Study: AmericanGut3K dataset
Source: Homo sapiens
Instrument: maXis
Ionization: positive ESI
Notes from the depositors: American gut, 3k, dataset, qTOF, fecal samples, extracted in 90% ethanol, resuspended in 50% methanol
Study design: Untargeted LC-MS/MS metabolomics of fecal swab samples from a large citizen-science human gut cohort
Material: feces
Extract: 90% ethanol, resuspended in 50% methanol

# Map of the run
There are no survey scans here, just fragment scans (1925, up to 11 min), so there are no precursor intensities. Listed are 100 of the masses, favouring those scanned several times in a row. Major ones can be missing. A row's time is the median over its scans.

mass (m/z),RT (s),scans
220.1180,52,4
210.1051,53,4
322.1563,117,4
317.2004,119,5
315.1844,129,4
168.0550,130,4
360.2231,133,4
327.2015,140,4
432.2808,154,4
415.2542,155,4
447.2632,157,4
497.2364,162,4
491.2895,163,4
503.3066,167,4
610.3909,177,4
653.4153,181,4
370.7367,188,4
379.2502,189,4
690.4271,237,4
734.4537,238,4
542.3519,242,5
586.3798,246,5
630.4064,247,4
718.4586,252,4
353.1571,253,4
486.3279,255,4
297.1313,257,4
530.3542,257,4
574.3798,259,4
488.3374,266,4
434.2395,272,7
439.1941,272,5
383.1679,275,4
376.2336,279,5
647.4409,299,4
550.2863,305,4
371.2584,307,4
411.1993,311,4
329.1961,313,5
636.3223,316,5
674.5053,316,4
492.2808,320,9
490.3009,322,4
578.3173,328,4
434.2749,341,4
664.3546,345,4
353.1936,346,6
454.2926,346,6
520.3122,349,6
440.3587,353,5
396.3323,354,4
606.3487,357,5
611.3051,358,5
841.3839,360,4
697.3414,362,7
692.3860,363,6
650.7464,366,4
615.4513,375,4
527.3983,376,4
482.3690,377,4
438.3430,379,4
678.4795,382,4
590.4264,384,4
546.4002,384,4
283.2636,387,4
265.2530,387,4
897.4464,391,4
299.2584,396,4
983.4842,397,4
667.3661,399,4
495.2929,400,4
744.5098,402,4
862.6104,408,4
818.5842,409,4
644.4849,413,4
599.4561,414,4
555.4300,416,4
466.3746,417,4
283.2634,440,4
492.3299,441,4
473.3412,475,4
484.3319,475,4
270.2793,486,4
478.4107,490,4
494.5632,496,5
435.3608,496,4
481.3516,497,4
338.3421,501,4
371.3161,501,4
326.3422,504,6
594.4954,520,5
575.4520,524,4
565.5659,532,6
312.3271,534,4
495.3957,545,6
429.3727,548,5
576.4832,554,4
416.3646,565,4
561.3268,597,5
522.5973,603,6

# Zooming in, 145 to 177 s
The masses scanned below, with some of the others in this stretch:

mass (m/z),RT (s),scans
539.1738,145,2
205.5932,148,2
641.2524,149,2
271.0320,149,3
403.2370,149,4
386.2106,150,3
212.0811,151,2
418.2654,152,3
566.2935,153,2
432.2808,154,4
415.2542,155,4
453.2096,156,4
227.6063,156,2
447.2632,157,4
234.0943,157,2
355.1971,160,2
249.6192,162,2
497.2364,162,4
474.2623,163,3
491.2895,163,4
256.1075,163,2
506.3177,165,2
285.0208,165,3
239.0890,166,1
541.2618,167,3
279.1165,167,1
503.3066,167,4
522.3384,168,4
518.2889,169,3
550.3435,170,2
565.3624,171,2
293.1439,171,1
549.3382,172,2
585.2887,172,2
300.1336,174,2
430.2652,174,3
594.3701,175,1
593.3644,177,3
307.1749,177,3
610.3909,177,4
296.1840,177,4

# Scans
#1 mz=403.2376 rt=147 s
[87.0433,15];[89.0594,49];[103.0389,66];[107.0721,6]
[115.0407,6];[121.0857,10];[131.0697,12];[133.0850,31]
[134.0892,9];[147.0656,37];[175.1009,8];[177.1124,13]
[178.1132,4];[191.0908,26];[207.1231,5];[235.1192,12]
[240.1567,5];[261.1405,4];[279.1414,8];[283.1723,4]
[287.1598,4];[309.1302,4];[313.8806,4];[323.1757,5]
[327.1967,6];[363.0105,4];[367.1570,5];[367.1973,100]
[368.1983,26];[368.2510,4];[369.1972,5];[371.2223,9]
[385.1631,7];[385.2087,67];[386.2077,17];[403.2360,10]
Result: Likely metal adduct ion. Confidence 0.55.

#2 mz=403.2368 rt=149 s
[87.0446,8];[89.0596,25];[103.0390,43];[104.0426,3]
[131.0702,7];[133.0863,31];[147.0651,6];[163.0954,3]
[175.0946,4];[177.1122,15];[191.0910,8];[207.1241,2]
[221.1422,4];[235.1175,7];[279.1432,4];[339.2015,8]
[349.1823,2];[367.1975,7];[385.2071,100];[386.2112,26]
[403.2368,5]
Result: Probably not a sample metabolite as such: magnesium adduct ion, MgC14H36N4O6Na+. Confidence 0.73.

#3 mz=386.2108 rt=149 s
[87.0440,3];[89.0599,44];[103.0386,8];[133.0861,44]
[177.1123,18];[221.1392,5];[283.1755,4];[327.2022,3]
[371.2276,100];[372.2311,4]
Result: Probably not a sample metabolite as such: magnesium adduct ion, MgC13H34N2O9+. This scan alone may not settle the call. Confidence 0.73.

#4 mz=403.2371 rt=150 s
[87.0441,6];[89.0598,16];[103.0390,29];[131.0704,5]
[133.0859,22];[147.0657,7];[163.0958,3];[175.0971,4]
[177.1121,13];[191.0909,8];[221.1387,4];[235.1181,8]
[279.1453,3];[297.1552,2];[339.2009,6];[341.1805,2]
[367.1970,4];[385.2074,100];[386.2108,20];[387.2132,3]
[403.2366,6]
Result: Probably not a sample metabolite as such: magnesium adduct ion, MgC14H36N4O6Na+. Confidence 0.73.

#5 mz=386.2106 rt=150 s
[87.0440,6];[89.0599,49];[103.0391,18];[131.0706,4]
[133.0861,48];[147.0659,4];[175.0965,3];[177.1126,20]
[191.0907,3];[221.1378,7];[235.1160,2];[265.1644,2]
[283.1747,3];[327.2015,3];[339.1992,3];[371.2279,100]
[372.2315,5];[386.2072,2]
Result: Probably not a sample metabolite as such: magnesium adduct ion, MgC13H34N2O9+. Confidence 0.74.

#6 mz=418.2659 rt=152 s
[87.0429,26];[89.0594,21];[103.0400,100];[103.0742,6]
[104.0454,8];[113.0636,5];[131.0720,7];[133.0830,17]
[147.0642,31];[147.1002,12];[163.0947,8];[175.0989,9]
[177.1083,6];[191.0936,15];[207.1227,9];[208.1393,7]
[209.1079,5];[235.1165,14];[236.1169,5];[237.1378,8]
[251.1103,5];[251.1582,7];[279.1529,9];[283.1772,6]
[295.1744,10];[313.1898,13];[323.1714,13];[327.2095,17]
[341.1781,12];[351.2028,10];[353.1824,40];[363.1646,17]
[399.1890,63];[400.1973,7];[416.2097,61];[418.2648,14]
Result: Small ions: 89.0594 C4H9O2+, 87.0429 C4H7O2+. Possible markers: 89.0594 (polyethylene glycol unit). No confident formula. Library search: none.

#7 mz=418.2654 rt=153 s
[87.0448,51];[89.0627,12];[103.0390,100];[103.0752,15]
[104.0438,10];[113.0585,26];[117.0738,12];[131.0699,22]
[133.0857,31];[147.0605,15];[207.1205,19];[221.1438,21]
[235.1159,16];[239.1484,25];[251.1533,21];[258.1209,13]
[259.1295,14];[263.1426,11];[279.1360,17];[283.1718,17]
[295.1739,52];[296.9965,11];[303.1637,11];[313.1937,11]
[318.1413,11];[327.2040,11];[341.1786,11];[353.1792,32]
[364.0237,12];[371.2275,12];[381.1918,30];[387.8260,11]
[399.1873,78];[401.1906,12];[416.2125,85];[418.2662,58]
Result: Small ions: 103.0390 C4H7O3+, 87.0448 C4H7O2+. No confident formula. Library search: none.

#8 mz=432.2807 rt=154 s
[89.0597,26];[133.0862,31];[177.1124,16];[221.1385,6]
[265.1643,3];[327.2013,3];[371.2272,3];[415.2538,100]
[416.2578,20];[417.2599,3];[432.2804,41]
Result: [M+NH4]+ of C18H38O10, probably Nonaethylene glycol, OCCOCCOCCOCCOCCOCCOCCOCCOCCO. Confidence 0.87. Likely class: Organooxygen compounds.
Chance of each structure for C18H38O10 [M+NH4]+:
  87% Nonaethylene glycol, OCCOCCOCCOCCOCCOCCOCCOCCOCCO
  13% something else
Assigned peaks:
  m/z 89.0597 C4H9O2+ (piece *CCOCCO)
  m/z 221.1385 C10H21O5+ (piece *CCOCCOCCOCCOCCO)
  m/z 415.2538 C18H39O10+ (loss of NH3)
  m/z 432.2804 C18H42NO10+ precursor

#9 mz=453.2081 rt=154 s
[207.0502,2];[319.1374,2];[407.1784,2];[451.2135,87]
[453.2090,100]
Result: Comes out with scan 8, and the two masses fit one molecule, C18H38O10, as [M+NH4]+ there and [M+K]+ here. That would make the ion C18H38KO10+.

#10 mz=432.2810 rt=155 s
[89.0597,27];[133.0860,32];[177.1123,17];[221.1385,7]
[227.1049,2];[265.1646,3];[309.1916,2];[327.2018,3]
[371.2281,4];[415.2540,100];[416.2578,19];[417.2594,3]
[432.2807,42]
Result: [M+NH4]+ of C18H38O10, probably Nonaethylene glycol, OCCOCCOCCOCCOCCOCCOCCOCCOCCO. Confidence 0.87.
Chance of each structure for C18H38O10 [M+NH4]+:
  87% Nonaethylene glycol, OCCOCCOCCOCCOCCOCCOCCOCCOCCO
  13% something else
Assigned peaks:
  m/z 89.0597 C4H9O2+ (piece *CCOCCO)
  m/z 221.1385 C10H21O5+ (piece *CCOCCOCCOCCOCCO)
  m/z 415.2540 C18H39O10+ (loss of NH3)
  m/z 432.2807 C18H42NO10+ precursor

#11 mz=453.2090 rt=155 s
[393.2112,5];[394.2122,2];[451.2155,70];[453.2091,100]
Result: Elutes with scan 8, and the two masses fit one molecule, C18H38O10, as [M+NH4]+ there and [M+K]+ here. That would make the ion C18H38KO10+.

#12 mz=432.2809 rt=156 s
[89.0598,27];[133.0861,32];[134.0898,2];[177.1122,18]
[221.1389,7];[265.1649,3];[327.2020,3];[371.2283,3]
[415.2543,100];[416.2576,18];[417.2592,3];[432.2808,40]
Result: [M+NH4]+ of C18H38O10, probably Nonaethylene glycol, OCCOCCOCCOCCOCCOCCOCCOCCOCCO. Confidence 0.87.
Chance of each structure for C18H38O10 [M+NH4]+:
  87% Nonaethylene glycol, OCCOCCOCCOCCOCCOCCOCCOCCOCCO
  13% something else
Assigned peaks:
  m/z 89.0598 C4H9O2+ (piece *CCOCCO)
  m/z 221.1389 C10H21O5+ (piece *CCOCCOCCOCCOCCO)
  m/z 415.2543 C18H39O10+ (loss of NH3)
  m/z 432.2808 C18H42NO10+ precursor

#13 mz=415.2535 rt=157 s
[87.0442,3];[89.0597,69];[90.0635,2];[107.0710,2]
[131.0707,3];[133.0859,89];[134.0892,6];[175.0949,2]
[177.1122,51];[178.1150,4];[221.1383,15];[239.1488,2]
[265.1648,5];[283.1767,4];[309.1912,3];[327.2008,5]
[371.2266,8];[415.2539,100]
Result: Elutes with scan 8, and the two masses fit one molecule, C18H38O10, as [M+NH4]+ there and [M+H]+ here. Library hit: Nonaethylene glycol; C18H38O10; [M+H]+; OCCOCCOCCOCCOCCOCCOCCOCCOCCO.
Assigned peaks:
  m/z 87.0442 C4H7O2+
  m/z 89.0597 C4H9O2+ (piece *CCOCCO)
  m/z 107.0710 C4H11O3+ (piece *OCCOCCO)
  m/z 131.0707 C6H11O3+
  m/z 221.1383 C10H21O5+ (piece *CCOCCOCCOCCOCCO)
  m/z 239.1488 C10H23O6+ (piece *OCCOCCOCCOCCOCCO)
  m/z 265.1648 C12H25O6+ (piece *CCOCCOCCOCCOCCOCCO)
  m/z 309.1912 C14H29O7+ (piece *CCOCCOCCOCCOCCOCCOCCO)
  m/z 327.2008 C14H31O8+ (piece *OCCOCCOCCOCCOCCOCCOCCO)
  m/z 371.2266 C16H35O9+ (loss of C2H4O)
  m/z 415.2539 C18H39O10+ precursor

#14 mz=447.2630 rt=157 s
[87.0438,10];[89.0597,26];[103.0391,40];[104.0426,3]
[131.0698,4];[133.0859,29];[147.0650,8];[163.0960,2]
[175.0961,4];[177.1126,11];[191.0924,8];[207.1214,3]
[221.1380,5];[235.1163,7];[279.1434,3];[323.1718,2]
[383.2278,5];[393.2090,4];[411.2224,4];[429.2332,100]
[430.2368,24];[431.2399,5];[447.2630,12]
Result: Small ions: 103.0391 C4H7O3+, 89.0597 C4H9O2+, 87.0438 C4H7O2+. Possible markers: 89.0597 (polyethylene glycol unit). No confident formula. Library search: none.

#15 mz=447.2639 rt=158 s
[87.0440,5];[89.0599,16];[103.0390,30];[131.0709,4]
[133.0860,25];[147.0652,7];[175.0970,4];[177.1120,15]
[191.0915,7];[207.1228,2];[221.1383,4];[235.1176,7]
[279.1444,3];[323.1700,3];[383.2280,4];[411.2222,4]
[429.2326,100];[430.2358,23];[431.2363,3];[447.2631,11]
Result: Small ions: 103.0390 C4H7O3+, 89.0599 C4H9O2+, 87.0440 C4H7O2+. Possible markers: 89.0599 (polyethylene glycol unit). No confident formula. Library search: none.

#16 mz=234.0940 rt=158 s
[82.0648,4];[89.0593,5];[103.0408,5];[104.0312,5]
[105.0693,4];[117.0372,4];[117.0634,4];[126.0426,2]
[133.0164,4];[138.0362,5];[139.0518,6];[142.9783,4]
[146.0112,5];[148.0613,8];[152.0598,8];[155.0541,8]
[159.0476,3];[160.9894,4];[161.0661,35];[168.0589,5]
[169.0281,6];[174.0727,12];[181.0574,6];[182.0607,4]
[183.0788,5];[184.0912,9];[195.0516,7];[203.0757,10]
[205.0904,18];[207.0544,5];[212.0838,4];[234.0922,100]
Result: Losses from the precursor: C2H4O2 to 174.0727. Small ions: 105.0693 C8H9+, 89.0593 C4H9O2+, 82.0648 C5H8N+. No confident formula. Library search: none.

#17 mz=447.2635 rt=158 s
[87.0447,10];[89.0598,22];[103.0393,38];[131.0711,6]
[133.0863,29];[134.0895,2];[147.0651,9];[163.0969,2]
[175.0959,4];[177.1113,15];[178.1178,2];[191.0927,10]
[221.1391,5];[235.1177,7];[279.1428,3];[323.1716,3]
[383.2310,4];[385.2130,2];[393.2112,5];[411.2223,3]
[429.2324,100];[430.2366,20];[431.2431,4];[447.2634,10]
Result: Small ions: 103.0393 C4H7O3+, 89.0598 C4H9O2+, 87.0447 C4H7O2+. Possible markers: 89.0598 (polyethylene glycol unit). No confident formula. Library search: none.

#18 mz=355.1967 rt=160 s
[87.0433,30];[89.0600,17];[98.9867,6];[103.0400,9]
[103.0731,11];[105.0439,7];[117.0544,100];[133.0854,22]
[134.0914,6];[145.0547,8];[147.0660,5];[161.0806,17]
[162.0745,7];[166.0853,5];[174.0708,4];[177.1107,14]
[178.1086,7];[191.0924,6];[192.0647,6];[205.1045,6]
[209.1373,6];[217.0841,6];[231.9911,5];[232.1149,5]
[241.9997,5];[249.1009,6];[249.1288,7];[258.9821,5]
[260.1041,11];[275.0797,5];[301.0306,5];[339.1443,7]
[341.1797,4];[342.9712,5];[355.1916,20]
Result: Best ion formula, uncertain: C15H31O9+. Confidence 0.57.
Chance of each structure for C15H30O9 [M+H]+:
  29% O=C(O)CCOCCOCCOCCOCCOCCOCCO
  9% COC(=O)COCCOCCOCCOCCOCCOCCO
  8% COCC(=O)OCCOCCOCCOCCOCCOCCO
  54% something else
Assigned peaks:
  m/z 87.0433 C4H7O2+
  m/z 89.0600 C4H9O2+
  m/z 117.0544 C5H9O3+
  m/z 161.0806 C7H13O4+
  m/z 209.1373 C9H21O5+
  m/z 355.1916 C15H31O9+ precursor

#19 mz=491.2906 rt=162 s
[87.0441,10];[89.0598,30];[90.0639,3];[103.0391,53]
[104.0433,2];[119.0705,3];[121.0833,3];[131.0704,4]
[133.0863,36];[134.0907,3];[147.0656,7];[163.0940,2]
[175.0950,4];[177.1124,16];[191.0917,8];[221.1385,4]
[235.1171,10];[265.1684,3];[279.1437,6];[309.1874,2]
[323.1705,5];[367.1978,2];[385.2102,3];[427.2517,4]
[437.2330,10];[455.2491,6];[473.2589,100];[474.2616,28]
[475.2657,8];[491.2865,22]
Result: Best ion formula, uncertain: C28H44O5P+. The call may need more than this one scan.

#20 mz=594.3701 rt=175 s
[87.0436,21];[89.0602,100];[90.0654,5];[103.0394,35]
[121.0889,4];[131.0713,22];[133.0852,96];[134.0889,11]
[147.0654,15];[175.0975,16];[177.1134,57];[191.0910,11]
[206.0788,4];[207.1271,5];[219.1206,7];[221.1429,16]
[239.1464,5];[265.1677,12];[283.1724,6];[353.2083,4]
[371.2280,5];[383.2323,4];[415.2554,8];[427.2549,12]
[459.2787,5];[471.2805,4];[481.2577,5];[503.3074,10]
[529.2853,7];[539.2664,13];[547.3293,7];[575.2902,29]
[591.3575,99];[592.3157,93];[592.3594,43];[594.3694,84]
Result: Composition C25H56NO14+; not identified further. Confidence 0.93.
Assigned peaks:
  m/z 87.0436 C4H7O2+
  m/z 89.0602 C4H9O2+
  m/z 103.0394 C4H7O3+
  m/z 147.0654 C6H11O4+
  m/z 191.0910 C8H15O5+
  m/z 265.1677 C15H23NO3+•
  m/z 371.2280 C16H35O9+
  m/z 415.2554 C18H39O10+
  m/z 459.2787 C20H43O11+
  m/z 547.3293 C24H51O13+ (loss of CH5NO)
  m/z 594.3694 C25H56NO14+ precursor

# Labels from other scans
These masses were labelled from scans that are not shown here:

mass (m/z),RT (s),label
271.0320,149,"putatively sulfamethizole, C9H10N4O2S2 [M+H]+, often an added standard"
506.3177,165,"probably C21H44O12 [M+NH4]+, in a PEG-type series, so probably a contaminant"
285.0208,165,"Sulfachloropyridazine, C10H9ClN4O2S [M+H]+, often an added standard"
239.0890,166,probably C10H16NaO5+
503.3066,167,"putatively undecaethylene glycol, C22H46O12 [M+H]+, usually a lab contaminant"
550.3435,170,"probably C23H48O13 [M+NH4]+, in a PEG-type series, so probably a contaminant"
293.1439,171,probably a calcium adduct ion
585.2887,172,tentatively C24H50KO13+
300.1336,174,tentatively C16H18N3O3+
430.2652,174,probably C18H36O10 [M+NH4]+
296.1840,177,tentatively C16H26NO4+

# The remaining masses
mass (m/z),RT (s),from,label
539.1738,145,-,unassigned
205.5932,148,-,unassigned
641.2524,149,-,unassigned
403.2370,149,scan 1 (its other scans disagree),probably a metal adduct ion
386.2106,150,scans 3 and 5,probably a magnesium adduct ion
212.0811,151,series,"likely a PEG-type polymer or detergent, in a series with steps of C2H4O"
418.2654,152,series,"likely a PEG-type polymer or detergent, in a series with steps of C2H4O"
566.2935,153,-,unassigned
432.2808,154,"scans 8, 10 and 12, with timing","probably [M+NH4]+ of the molecule that gives 415.2542 (putatively Nonaethylene glycol), usually a lab contaminant"
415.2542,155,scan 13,"putatively Nonaethylene glycol, C18H38O10 [M+H]+, usually a lab contaminant"
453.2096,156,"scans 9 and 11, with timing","probably [M+K]+ of the molecule that gives 415.2542 (putatively Nonaethylene glycol), usually a lab contaminant"
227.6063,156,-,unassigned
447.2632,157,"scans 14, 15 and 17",unassigned
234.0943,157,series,"likely a PEG-type polymer or detergent, in a series with steps of C2H4O"
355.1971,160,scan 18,tentatively C15H31O9+
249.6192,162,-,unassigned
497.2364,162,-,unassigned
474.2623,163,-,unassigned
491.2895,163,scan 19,tentatively C28H44O5P+
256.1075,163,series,"likely a PEG-type polymer or detergent, in a series with steps of C2H4O"
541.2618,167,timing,"probably [M+K]+ of the molecule that gives 503.3066 (putatively undecaethylene glycol), usually a lab contaminant"
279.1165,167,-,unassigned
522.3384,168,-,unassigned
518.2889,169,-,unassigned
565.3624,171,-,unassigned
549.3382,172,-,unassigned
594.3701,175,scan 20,"C25H56NO14+, in a PEG-type series, so probably a contaminant"
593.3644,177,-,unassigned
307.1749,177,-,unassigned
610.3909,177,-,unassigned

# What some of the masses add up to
- At 155 s, 3 masses probably come from one molecule, putatively Nonaethylene glycol (C18H38O10), usually a lab contaminant: 415.2542 [M+H]+, 432.2808 [M+NH4]+ and 453.2096 [M+K]+.
- At 167 s, 2 masses probably come from one molecule, putatively undecaethylene glycol (C22H46O12), usually a lab contaminant: 503.3066 [M+H]+ and 541.2618 [M+K]+.